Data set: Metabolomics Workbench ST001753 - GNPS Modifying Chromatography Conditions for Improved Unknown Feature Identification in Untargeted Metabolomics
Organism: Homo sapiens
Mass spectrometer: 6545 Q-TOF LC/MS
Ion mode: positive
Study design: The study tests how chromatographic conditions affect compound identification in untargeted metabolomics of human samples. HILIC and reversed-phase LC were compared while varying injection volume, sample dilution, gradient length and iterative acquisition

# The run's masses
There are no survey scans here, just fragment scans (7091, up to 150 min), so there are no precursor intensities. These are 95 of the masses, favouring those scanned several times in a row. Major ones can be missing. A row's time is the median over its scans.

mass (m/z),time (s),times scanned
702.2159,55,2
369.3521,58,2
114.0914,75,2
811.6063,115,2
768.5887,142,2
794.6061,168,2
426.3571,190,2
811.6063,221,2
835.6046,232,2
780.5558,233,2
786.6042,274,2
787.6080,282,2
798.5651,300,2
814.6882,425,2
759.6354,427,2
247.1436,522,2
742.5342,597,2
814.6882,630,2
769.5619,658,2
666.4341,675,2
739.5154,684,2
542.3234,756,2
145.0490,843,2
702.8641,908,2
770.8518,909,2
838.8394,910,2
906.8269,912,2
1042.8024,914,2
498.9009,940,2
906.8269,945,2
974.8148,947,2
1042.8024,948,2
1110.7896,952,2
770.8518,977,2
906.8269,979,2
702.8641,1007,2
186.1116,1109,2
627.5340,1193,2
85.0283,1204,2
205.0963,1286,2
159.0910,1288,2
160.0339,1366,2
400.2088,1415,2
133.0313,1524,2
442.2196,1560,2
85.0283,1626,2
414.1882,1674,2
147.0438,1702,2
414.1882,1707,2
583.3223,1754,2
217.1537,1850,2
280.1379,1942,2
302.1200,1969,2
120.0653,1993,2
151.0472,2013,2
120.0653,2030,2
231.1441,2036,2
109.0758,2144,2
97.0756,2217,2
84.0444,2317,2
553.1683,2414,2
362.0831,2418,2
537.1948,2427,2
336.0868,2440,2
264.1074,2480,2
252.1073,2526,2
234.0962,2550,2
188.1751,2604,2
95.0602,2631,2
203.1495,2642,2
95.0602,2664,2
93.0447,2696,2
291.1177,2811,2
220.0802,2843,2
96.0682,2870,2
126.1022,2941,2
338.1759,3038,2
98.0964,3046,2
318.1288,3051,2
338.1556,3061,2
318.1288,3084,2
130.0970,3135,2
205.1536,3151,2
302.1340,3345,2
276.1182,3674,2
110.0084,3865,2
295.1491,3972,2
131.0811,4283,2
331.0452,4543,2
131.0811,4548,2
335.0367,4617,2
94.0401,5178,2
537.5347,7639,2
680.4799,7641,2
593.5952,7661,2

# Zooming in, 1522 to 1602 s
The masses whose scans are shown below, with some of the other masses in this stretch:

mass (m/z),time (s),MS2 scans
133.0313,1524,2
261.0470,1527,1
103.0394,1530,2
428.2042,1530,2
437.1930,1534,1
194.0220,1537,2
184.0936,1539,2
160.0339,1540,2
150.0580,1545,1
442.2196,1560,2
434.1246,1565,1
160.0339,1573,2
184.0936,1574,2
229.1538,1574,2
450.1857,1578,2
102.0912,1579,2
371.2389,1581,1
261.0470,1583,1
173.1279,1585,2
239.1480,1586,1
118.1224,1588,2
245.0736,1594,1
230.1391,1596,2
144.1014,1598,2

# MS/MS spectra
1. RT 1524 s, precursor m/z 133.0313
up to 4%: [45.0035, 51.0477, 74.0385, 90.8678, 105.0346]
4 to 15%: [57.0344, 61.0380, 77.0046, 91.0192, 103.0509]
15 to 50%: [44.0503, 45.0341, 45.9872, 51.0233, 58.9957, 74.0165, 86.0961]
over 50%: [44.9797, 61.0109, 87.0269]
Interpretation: Losses from the precursor: CH2O2 to 87.0269. Fragments with one fitting formula: 57.0344 C3H5O+, 45.0341 C2H5O+. No formula scored well. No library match.

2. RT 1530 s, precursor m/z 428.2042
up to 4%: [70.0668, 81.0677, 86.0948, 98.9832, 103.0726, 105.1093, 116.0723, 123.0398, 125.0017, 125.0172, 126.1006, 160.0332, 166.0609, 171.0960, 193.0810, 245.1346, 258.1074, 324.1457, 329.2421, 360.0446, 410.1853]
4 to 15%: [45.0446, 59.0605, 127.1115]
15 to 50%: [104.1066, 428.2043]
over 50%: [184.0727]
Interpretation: Probably LPC 9:1;O2, C17H34NO9P, as [M+H]+. A better scan would help confirm this.
Annotated peaks: 104.1066: C5H14NO+ | 127.1115: C8H15O+ | 184.0727: C5H15NO4P+ | 428.2043: C17H35NO9P+ (precursor)

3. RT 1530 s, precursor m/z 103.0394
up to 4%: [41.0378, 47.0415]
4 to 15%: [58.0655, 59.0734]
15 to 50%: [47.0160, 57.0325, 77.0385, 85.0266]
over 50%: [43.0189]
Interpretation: Losses from the precursor: C2H4O2 to 43.0189. Ranked ion formulas (unconfirmed): C4H7O3+ 0.90. If C4H7O3+: assigned product ions: 57.0325 C3H5O+, 43.0189 C2H3O+. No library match.

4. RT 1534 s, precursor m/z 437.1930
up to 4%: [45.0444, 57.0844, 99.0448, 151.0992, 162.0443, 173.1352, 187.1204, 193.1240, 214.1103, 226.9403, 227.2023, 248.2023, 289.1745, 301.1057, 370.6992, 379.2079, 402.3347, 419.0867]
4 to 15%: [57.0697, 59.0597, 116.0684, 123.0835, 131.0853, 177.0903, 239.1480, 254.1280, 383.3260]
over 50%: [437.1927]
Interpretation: Fragments with one fitting formula: 131.0853 C10H11+, 99.0448 C5H7O2+, 59.0597 C2H7N2+, 57.0697 C4H9+. No formula scored well. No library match.

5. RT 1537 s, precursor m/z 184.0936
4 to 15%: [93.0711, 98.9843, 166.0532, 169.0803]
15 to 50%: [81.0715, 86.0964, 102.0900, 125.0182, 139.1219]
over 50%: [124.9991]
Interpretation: Tentative composition C7H15NNaO3+. A better scan would help confirm this. Much of the strong signal is not assigned to this ion.

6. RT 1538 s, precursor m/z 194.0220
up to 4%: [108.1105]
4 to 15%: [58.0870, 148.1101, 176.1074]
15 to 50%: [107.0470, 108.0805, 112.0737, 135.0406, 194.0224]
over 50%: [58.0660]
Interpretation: Fragments with one fitting formula: 58.0660 C3H8N+. No formula scored well. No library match.

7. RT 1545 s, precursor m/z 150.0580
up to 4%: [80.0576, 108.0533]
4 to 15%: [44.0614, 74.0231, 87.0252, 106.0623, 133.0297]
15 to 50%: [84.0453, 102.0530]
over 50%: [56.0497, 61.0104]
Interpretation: [M+H]+, C5H11NO2S, CSCCC(N)C(=O)O, Methionine [level 2].
Annotated peaks: 56.0497: C3H6N+ (loss of C2H6O2S) | 61.0104: C2H5S+ (loss of C3H7NO2) | 74.0231: C2H4NO2+ (loss of C3H8S) | 84.0453: C4H6NO+ | 87.0252: C4H7S+ (loss of CH5NO2)

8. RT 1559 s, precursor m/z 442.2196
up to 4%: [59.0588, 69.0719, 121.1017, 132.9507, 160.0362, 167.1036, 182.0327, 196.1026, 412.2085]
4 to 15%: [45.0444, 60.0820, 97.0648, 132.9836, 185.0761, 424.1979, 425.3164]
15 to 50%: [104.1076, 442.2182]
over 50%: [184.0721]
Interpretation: Tentative composition C18H37NO9P+. Class: Glycerophospholipids.
Chance of each structure for C18H36NO9P [M+H]+: CC(=O)OC(COCCCCCCCC(=O)O)COP(=O)([O-])OCC[N+](C)(C)C: 13% | not listed: 87%
Annotated peaks: 60.0820: C3H10N+ | 97.0648: C6H9O+ | 104.1076: C5H14NO+ | 184.0721: C5H15NO4P+ | 442.2182: C18H37NO9P+ (precursor)

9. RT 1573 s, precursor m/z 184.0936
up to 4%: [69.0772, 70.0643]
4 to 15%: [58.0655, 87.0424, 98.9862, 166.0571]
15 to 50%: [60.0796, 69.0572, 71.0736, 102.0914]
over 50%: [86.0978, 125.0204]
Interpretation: Tentative composition C7H15NNaO3+. This spectrum alone may not be enough to confirm it.
Chance of each structure for C7H16NO3 [M+Na]+: Carnitine, C[N+](C)(C)CC(O)CC(=O)O: 52% | not listed: 48%
Annotated peaks: 58.0655: C3H8N+ | 60.0796: C3H10N+ | 102.0914: C5H12NO+ (loss of C2H3NaO2) | 125.0204: C4H6NaO3+ (loss of C3H9N)

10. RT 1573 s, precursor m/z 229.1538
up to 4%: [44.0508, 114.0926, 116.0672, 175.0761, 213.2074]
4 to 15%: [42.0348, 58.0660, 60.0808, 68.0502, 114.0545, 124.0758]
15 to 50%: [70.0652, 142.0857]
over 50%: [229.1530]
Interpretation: [M]+ of C11H21N2O3; a weak lead is Tmap, CC(C(=O)N1CCCC1C(=O)[O-])[N+](C)(C)C or something close to it.
Chance of each structure for C11H20N2O3 [M]+: Tmap, CC(C(=O)N1CCCC1C(=O)[O-])[N+](C)(C)C: 40% | not listed: 60%
Annotated peaks: 42.0348: C2H4N+ | 58.0660: C3H8N+ | 60.0808: C3H10N+ | 68.0502: C4H6N+ | 70.0652: C4H8N+ | 114.0545: C5H8NO2+ | 124.0758: C7H10NO+ | 142.0857: C7H12NO2+ (loss of C4H9NO) | 229.1530: C11H21N2O3+ (precursor)

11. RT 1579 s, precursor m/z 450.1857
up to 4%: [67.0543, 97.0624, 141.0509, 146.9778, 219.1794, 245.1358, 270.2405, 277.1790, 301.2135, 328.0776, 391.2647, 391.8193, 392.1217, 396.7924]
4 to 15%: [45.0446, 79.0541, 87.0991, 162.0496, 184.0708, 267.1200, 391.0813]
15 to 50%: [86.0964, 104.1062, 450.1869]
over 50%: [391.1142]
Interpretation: Probably LPC 9:1;O2, C17H34NO9P, as [M+Na]+.
Annotated peaks: 79.0541: C6H7+ | 86.0964: C5H12N+ | 104.1062: C5H14NO+ | 267.1200: C12H20NaO5+ | 391.1142: C14H25NaO9P+ (loss of C3H9N) | 450.1869: C17H34NNaO9P+ (precursor)

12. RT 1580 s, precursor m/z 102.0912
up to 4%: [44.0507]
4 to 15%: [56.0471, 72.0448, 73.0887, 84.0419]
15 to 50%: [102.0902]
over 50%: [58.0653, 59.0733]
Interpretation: [M]+ of C5H12NO; probably Glycine betaine aldehyde, C[N+](C)(C)CC=O or a near isomer.
Chance of each structure for C5H12NO [M]+: Glycine betaine aldehyde, C[N+](C)(C)CC=O: 47% | not listed: 53%
Annotated peaks: 58.0653: C3H8N+ (loss of C2H4O) | 72.0448: C3H6NO+ (loss of C2H6) | 102.0902: C5H12NO+ (precursor)

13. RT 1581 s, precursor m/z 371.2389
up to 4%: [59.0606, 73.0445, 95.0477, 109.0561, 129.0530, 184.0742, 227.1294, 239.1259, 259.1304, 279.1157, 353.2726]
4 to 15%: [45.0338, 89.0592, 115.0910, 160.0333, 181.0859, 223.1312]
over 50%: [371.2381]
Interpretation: Fragments with one fitting formula: 89.0592 C4H9O2+, 59.0606 C2H7N2+, 45.0338 C2H5O+. Often a marker: 89.0592 (polyethylene glycol unit); isomers are possible. No formula scored well. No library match.

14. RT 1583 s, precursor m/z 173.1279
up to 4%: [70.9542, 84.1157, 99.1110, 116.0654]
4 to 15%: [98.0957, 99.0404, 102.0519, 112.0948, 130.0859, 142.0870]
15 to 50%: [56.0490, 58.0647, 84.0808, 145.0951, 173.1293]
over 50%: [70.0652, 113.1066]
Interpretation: C8H17N2O2+; most likely C8H16N2O2 as [M+H]+. No structure assigned.
Chance of each structure for C8H16N2O2 [M+H]+: 2-(1,4-dimethylpiperazin-2-yl)acetic acid, CN1CCN(C)C(CC(=O)O)C1: 23% | not listed: 77%
Annotated peaks: 56.0490: C3H6N+ | 58.0647: C3H8N+ | 70.0652: C4H8N+ | 84.0808: C5H10N+ (loss of C3H7NO2) | 98.0957: C6H12N+ (loss of C2H5NO2) | 113.1066: C6H13N2+ (loss of C2H4O2) | 130.0859: C6H12NO2+ (loss of C2H5N) | 142.0870: C7H12NO2+ (loss of CH5N) | 173.1293: C8H17N2O2+ (precursor)

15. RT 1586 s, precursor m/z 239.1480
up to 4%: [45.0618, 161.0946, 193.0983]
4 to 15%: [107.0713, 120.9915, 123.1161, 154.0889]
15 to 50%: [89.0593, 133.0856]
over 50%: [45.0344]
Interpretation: [M+H]+ of C10H22O6; best candidate, uncertain: pentaethylene glycol, OCCOCCOCCOCCOCCO. Class: Organooxygen compounds.
Chance of each structure for C10H22O6 [M+H]+: pentaethylene glycol, OCCOCCOCCOCCOCCO: 65% | not listed: 35%
Annotated peaks: 45.0344: C2H5O+ | 89.0593: C4H9O2+ | 107.0713: C4H11O3+ | 123.1161: C9H15+ | 133.0856: C6H13O3+

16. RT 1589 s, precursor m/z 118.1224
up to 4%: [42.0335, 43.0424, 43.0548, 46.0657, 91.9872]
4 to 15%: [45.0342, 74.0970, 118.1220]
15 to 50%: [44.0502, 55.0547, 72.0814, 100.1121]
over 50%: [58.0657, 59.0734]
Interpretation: [M+H]+ of C6H15NO, probably N,N-Diethylethanolamine, CCN(CC)CCO. Class: Organonitrogen compounds.
Chance of each structure for C6H15NO [M+H]+: N,N-Diethylethanolamine, CCN(CC)CCO: 80% | not listed: 20%
Annotated peaks: 44.0502: C2H6N+ (loss of C4H10O) | 45.0342: C2H5O+ (loss of C4H11N) | 55.0547: C4H7+ | 58.0657: C3H8N+ (loss of C3H8O) | 72.0814: C4H10N+ (loss of C2H6O) | 74.0970: C4H12N+ (loss of C2H4O) | 100.1121: C6H14N+ (loss of H2O) | 118.1220: C6H16NO+ (precursor)

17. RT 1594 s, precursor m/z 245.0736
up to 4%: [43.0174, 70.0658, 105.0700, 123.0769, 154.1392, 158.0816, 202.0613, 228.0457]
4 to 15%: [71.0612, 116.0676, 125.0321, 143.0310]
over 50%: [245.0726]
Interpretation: [M+Na]+ of C7H14N2O6; best candidate, uncertain: Antibiotic SF 1933, NC(=O)NC(C=O)C(O)C(O)C(O)CO.
Chance of each structure for C7H14N2O6 [M+Na]+: Antibiotic SF 1933, NC(=O)NC(C=O)C(O)C(O)C(O)CO: 56% | not listed: 44%
Annotated peaks: 43.0174: C2H3O+ | 70.0658: C4H8N+ | 71.0612: C3H7N2+ | 125.0321: C3H6N2NaO2+ | 158.0816: C7H12NO3+ (loss of H2NNaO3) | 245.0726: C7H14N2NaO6+ (precursor)

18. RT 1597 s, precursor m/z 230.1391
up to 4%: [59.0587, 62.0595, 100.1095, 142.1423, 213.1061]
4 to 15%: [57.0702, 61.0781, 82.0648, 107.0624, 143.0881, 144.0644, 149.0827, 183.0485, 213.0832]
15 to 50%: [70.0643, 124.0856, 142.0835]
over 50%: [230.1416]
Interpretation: Tentative composition C12H16N5+. A better scan would help confirm this.

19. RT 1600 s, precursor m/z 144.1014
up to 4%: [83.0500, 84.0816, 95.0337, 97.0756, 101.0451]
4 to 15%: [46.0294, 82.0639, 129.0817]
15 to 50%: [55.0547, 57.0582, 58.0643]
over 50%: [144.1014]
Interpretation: The ion is C7H14NO2+.
Annotated peaks: 46.0294: CH4NO+ (loss of C6H10O) | 55.0547: C4H7+ (loss of C3H7NO2) | 58.0643: C3H8N+ (loss of C4H6O2) | 82.0639: C5H8N+ (loss of C2H6O2) | 84.0816: C5H10N+ (loss of C2H4O2) | 144.1014: C7H14NO2+ (precursor)

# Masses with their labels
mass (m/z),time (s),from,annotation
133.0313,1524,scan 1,unknown
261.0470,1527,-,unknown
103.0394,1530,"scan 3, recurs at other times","unknown (perhaps background, or a peak's tail)"
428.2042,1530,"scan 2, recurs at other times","likely LPC 9:1;O2, C17H34NO9P [M+H]+ (perhaps background, or a peak's tail)"
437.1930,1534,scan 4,unknown
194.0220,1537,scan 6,unknown
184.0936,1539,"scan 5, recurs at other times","tentatively C7H15NNaO3+ (the spectrum may be mixed) (perhaps background, or a peak's tail)"
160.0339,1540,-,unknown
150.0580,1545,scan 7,"putatively Methionine, C5H11NO2S [M+H]+"
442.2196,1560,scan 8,tentatively C18H37NO9P+
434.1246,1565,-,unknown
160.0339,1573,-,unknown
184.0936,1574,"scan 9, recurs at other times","tentatively C7H15NNaO3+ (perhaps background, or a peak's tail)"
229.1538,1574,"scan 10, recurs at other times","tentatively Tmap or an isomer, C11H21N2O3 [M]+ (perhaps background, or a peak's tail)"
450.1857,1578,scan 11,"likely LPC 9:1;O2, C17H34NO9P [M+Na]+"
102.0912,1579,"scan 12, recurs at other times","likely Glycine betaine aldehyde or an isomer, C5H12NO [M]+ (perhaps background, or a peak's tail)"
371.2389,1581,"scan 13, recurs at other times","unknown (perhaps background, or a peak's tail)"
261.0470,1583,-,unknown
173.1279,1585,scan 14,probably C8H16N2O2 [M+H]+
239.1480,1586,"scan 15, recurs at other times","tentatively pentaethylene glycol, C10H22O6 [M+H]+, usually a lab contaminant (perhaps background, or a peak's tail)"
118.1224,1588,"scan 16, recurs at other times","likely N,N-Diethylethanolamine, C6H15NO [M+H]+, usually a lab contaminant (perhaps background, or a peak's tail)"
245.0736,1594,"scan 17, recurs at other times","tentatively Antibiotic SF 1933, C7H14N2O6 [M+Na]+ (perhaps background, or a peak's tail)"
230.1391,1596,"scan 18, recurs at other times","tentatively C12H16N5+ (perhaps background, or a peak's tail)"
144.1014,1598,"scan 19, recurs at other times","C7H14NO2+ (perhaps background, or a peak's tail)"